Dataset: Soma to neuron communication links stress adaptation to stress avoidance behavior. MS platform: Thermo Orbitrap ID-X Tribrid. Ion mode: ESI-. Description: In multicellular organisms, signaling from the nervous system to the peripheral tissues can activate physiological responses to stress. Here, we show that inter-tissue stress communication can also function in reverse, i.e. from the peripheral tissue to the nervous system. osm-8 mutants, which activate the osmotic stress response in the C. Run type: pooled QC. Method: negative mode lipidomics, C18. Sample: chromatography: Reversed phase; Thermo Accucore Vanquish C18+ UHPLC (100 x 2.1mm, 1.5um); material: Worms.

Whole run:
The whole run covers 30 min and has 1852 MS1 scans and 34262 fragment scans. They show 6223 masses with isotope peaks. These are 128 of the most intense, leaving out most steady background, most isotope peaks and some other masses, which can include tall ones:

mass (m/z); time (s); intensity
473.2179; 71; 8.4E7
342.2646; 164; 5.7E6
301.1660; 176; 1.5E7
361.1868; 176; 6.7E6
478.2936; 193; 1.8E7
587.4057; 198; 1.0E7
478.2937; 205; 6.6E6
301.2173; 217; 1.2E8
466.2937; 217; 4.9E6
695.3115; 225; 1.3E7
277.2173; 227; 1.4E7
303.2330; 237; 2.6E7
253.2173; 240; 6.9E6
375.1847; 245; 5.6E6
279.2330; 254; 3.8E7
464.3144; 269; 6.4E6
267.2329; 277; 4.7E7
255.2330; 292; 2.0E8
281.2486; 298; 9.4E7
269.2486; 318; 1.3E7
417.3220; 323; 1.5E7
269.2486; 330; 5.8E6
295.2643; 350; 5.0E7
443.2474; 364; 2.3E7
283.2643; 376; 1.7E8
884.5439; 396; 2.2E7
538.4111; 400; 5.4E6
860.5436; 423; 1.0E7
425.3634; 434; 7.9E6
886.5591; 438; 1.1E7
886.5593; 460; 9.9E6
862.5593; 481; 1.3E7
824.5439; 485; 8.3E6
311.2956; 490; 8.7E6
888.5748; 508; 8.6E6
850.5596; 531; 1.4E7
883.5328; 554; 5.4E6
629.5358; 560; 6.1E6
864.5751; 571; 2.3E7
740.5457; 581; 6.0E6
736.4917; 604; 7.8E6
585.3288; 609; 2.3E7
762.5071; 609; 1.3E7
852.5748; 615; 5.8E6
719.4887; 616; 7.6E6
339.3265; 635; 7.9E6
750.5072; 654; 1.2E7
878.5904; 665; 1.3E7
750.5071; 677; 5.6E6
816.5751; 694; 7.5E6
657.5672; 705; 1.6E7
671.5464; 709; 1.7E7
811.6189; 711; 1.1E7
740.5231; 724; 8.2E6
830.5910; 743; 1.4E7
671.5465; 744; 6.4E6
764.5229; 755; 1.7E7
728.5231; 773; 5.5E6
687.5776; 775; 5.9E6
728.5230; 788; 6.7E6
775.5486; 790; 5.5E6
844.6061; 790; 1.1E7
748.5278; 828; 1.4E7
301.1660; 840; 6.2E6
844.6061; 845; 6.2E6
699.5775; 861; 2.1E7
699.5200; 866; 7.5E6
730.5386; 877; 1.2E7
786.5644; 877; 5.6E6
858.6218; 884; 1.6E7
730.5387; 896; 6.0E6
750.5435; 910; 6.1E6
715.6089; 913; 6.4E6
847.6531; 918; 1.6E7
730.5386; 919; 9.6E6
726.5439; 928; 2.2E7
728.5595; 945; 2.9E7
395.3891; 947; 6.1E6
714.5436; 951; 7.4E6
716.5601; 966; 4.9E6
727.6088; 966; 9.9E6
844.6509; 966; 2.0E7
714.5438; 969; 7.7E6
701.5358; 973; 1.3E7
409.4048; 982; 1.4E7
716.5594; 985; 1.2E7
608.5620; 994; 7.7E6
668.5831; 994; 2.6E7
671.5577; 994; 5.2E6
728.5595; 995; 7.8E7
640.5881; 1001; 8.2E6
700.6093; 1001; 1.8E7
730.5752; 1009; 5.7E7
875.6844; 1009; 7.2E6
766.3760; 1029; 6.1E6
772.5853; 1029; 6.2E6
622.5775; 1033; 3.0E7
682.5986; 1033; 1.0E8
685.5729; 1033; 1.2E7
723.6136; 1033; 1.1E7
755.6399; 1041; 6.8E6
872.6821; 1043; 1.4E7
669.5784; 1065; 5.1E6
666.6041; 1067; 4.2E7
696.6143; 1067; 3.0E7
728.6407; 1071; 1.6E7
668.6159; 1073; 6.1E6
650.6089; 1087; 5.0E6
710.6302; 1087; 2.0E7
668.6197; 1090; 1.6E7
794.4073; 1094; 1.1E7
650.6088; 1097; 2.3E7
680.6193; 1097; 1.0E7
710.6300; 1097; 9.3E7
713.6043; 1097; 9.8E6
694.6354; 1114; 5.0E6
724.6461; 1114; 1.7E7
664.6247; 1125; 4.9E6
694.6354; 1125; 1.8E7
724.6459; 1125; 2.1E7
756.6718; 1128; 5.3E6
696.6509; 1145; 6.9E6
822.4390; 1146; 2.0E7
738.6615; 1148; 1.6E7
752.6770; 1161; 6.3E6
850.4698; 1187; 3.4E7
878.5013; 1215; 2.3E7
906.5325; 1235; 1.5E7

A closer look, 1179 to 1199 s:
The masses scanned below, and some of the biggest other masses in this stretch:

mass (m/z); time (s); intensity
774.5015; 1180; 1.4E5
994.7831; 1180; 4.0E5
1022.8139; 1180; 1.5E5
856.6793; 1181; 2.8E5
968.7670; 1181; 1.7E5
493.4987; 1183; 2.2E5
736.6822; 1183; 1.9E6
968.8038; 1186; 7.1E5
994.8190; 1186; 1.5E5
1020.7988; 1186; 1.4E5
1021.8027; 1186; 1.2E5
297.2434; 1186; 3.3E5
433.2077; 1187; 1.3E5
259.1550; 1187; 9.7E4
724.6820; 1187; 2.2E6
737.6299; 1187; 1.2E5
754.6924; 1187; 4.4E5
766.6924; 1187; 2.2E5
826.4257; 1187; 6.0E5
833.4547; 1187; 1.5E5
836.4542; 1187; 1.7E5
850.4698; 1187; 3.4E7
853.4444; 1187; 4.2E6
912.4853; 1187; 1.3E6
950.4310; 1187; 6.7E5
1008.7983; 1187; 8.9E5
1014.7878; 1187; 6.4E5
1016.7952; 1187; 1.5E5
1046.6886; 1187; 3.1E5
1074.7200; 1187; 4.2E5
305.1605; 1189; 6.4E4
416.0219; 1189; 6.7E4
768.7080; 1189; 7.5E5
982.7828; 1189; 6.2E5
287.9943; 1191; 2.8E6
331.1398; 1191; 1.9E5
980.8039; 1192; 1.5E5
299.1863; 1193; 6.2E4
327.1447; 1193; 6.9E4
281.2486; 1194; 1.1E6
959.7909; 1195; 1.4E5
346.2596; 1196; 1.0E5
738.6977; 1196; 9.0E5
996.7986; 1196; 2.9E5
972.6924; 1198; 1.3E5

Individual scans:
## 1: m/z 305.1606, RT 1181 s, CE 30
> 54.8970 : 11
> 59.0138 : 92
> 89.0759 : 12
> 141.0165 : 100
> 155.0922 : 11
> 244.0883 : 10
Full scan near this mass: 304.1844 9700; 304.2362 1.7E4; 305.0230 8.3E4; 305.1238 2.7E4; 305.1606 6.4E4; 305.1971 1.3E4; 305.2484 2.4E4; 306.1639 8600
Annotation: Best ion formula, uncertain: C14H25O7-. A better scan would help confirm this. Some main peaks are unassigned, so the spectrum may be mixed. The spectrum may be mixed.

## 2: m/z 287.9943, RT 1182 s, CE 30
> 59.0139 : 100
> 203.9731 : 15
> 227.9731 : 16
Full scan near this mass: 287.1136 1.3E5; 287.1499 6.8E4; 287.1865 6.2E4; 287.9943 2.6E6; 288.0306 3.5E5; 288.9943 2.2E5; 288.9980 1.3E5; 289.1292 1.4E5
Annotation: Formula candidates: C8H8N3O5P2- 0.67; C6H11NO8PS- 0.15. Top candidate: [M-H]- of C8H9N3O5P2. Under C8H8N3O5P2-: assigned ions: 227.9731 C6H4N3O3P2-, 203.9731 C4H4N3O3P2-, 59.0139 C2H3O2-. Mass differences fit C2H4O2 to 227.9731.

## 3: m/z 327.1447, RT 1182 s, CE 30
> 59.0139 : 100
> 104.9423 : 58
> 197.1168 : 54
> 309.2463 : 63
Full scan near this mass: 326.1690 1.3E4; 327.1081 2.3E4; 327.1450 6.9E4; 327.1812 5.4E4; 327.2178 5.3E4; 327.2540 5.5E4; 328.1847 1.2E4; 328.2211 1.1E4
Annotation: Best ion formula, uncertain: C16H23O7-. The spectrum may be mixed.

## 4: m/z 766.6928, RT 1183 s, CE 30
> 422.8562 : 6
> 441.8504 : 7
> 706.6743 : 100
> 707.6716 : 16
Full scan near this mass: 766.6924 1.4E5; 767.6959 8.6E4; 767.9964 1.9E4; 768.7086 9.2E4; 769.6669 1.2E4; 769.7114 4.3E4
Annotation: Composition C47H92NO6-; not identified further.

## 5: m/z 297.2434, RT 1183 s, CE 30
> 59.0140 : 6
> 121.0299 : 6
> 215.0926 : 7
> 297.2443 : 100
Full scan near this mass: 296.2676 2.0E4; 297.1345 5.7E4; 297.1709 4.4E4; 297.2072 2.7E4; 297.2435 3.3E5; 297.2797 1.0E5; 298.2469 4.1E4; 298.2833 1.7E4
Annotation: Best ion formula, uncertain: C18H33O3-.

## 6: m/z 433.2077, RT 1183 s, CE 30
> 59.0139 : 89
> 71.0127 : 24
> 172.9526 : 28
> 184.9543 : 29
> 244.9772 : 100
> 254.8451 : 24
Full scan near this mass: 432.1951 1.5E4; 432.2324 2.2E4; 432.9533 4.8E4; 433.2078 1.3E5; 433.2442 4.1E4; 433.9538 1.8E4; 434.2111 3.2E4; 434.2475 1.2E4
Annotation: Best ion formula, uncertain: C20H33O10-. A better scan would help confirm this. Some main peaks are unassigned, so the spectrum may be mixed. The spectrum may be mixed.

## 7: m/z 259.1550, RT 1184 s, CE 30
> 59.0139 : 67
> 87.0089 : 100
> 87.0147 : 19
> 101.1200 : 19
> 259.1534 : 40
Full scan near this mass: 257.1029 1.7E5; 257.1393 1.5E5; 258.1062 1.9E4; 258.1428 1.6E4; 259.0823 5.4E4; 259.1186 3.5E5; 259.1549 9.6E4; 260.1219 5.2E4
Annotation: C13H23O5-; most likely C13H24O5 as [M-H]-. No structure assigned. The spectrum may be mixed.
Peak formulas, by exact mass:
  259.1534 = C13H23O5- precursor
  87.0089 = C3H3O3-
  59.0139 = C2H3O2-

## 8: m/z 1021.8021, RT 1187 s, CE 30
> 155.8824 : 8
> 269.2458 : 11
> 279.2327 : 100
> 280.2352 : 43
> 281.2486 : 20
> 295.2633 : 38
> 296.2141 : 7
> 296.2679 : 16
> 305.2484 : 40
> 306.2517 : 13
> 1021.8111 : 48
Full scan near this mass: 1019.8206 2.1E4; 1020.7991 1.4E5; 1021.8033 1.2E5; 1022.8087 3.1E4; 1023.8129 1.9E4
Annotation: C60H111NO9P-; most likely C60H112NO9P as [M-H]-. No structure assigned. What was isolated is the M+1 isotope of that ion.

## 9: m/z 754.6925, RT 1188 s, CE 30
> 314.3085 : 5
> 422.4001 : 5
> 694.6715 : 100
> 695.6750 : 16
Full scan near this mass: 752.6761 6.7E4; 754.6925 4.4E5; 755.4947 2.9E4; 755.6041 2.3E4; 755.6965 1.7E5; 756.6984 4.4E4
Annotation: [M+CH3COO]- of Cer 44:0;O3, C44H89NO4.
Peak formulas, by exact mass:
  694.6715 = C44H88NO4- loss of C2H4O2
  422.4001 = C27H52NO2-

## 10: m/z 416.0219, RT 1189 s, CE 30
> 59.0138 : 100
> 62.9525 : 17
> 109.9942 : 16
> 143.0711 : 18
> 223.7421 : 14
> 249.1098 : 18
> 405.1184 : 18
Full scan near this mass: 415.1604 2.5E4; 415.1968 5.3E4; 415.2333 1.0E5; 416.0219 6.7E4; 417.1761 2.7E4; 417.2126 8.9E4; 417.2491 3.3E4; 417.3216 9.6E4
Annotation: Formula candidates: C14H14N3O8S2- 0.27. The spectrum may be mixed.

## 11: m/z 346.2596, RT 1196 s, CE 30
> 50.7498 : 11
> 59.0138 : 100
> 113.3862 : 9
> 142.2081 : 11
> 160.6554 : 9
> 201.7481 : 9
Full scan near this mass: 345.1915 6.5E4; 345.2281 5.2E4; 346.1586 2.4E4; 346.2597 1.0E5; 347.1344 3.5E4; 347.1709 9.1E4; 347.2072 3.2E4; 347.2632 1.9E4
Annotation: Composition C18H36NO5-; not identified further. A better scan would help confirm this.
Peak formulas, by exact mass:
  59.0138 = C2H3O2-

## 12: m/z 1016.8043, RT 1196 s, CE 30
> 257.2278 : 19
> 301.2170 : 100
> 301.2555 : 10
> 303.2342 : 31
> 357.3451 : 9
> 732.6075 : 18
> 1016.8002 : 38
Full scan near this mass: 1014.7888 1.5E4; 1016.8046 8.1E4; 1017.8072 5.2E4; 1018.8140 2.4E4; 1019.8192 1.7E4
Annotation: C61H111NO8P-; most likely C61H112NO8P as [M-H]-. No structure assigned. Class: Glycerophospholipids.
Peak formulas, by exact mass:
  1016.8002 = C61H111NO8P- precursor
  732.6075 = C45H83NO4P-
  301.2170 = C20H29O2-
  257.2278 = C19H29-

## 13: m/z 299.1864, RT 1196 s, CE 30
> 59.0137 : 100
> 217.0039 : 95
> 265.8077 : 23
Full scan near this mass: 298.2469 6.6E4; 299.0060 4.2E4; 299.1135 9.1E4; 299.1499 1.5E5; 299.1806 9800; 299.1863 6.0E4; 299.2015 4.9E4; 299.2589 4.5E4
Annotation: Best ion formula, uncertain: C16H27O5-. A better scan would help confirm this. The spectrum may be mixed.

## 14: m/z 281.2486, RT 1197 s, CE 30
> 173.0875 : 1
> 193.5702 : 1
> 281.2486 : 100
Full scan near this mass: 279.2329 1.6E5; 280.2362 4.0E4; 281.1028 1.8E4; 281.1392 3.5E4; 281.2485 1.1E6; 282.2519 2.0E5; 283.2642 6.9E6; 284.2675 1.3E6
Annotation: Composition C18H33O2-; not identified further. Possibly formed in the source.

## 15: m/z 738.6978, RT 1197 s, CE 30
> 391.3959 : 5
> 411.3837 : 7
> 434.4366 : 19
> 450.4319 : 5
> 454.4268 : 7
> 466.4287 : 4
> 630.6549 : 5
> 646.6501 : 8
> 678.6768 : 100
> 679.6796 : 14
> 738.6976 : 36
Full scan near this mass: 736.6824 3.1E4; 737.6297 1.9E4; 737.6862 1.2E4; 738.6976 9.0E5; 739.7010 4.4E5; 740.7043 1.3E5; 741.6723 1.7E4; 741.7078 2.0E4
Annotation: Composition C46H92NO5-; not identified further. Class: Sphingolipids.
Peak formulas, by exact mass:
  738.6976 = C46H92NO5- precursor
  678.6768 = C44H88NO3- loss of C2H4O2
  646.6501 = C43H84NO2- loss of C3H8O3
  630.6549 = C43H84NO-
  454.4268 = C28H56NO3-
  450.4319 = C29H56NO2-
  434.4366 = C29H56NO-
  411.3837 = C26H51O3-

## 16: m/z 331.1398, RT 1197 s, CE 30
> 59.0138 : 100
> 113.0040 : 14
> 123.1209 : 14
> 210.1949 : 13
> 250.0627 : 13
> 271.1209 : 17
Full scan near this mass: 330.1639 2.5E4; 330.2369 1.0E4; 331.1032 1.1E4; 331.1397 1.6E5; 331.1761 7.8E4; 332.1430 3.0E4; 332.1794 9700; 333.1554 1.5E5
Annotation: Composition C15H23O8-; not identified further. A better scan would help confirm this.
Peak formulas, by exact mass:
  59.0138 = C2H3O2-

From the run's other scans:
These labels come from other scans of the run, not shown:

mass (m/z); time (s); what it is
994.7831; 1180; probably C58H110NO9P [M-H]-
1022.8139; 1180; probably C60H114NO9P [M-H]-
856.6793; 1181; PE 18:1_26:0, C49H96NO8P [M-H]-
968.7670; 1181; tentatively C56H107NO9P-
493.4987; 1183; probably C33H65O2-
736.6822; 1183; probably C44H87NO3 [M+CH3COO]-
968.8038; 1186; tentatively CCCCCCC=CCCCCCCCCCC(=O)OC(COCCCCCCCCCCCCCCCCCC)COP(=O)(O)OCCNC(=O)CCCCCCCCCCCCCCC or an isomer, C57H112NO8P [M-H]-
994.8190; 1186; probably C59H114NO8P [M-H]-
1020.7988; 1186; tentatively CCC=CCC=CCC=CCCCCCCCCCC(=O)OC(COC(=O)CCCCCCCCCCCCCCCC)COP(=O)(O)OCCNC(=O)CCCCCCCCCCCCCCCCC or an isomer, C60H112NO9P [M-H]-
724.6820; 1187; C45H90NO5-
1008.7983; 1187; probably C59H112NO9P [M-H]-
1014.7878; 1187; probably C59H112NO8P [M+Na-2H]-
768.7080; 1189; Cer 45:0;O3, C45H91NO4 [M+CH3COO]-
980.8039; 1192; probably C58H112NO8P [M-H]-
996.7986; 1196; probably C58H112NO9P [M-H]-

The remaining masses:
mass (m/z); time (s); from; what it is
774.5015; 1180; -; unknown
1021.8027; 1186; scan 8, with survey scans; probably an isotope peak of 1020.7988
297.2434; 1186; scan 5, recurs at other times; tentatively C18H33O3- (perhaps background, or a peak's tail)
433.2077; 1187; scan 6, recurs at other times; tentatively C20H33O10- (the spectrum may be mixed) (perhaps background, or a peak's tail)
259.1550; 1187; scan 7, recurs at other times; probably C13H24O5 [M-H]- (the spectrum may be mixed) (perhaps background, or a peak's tail)
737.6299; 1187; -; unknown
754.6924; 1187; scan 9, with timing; Cer 44:0;O3, C44H89NO4 [M+CH3COO]-, though it may just be [M+HCOO]- of the molecule that gives 768.7080 (Cer 45:0;O3)
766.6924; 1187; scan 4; probably C47H92NO6-
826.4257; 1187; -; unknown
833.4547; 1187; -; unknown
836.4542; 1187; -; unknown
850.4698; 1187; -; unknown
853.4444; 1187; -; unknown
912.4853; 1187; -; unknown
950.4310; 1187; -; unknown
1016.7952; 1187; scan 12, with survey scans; probably an isotope peak of 1014.7878, and not the ion that its scan alone suggests
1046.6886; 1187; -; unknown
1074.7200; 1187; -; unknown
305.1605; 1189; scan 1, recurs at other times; tentatively C14H25O7- (the spectrum may be mixed) (perhaps background, or a peak's tail)
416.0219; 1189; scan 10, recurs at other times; unknown (perhaps background, or a peak's tail)
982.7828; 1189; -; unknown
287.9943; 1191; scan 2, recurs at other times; unknown (perhaps background, or a peak's tail)
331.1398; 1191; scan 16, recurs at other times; probably C15H23O8- (perhaps background, or a peak's tail)
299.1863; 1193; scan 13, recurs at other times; tentatively C16H27O5- (the spectrum may be mixed) (perhaps background, or a peak's tail)
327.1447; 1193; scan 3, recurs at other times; tentatively C16H23O7- (the spectrum may be mixed) (perhaps background, or a peak's tail)
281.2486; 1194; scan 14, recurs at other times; probably C18H33O2- (perhaps background, or a peak's tail)
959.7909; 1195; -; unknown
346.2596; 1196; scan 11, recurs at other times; probably C18H36NO5- (perhaps background, or a peak's tail)
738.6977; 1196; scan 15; C46H92NO5-
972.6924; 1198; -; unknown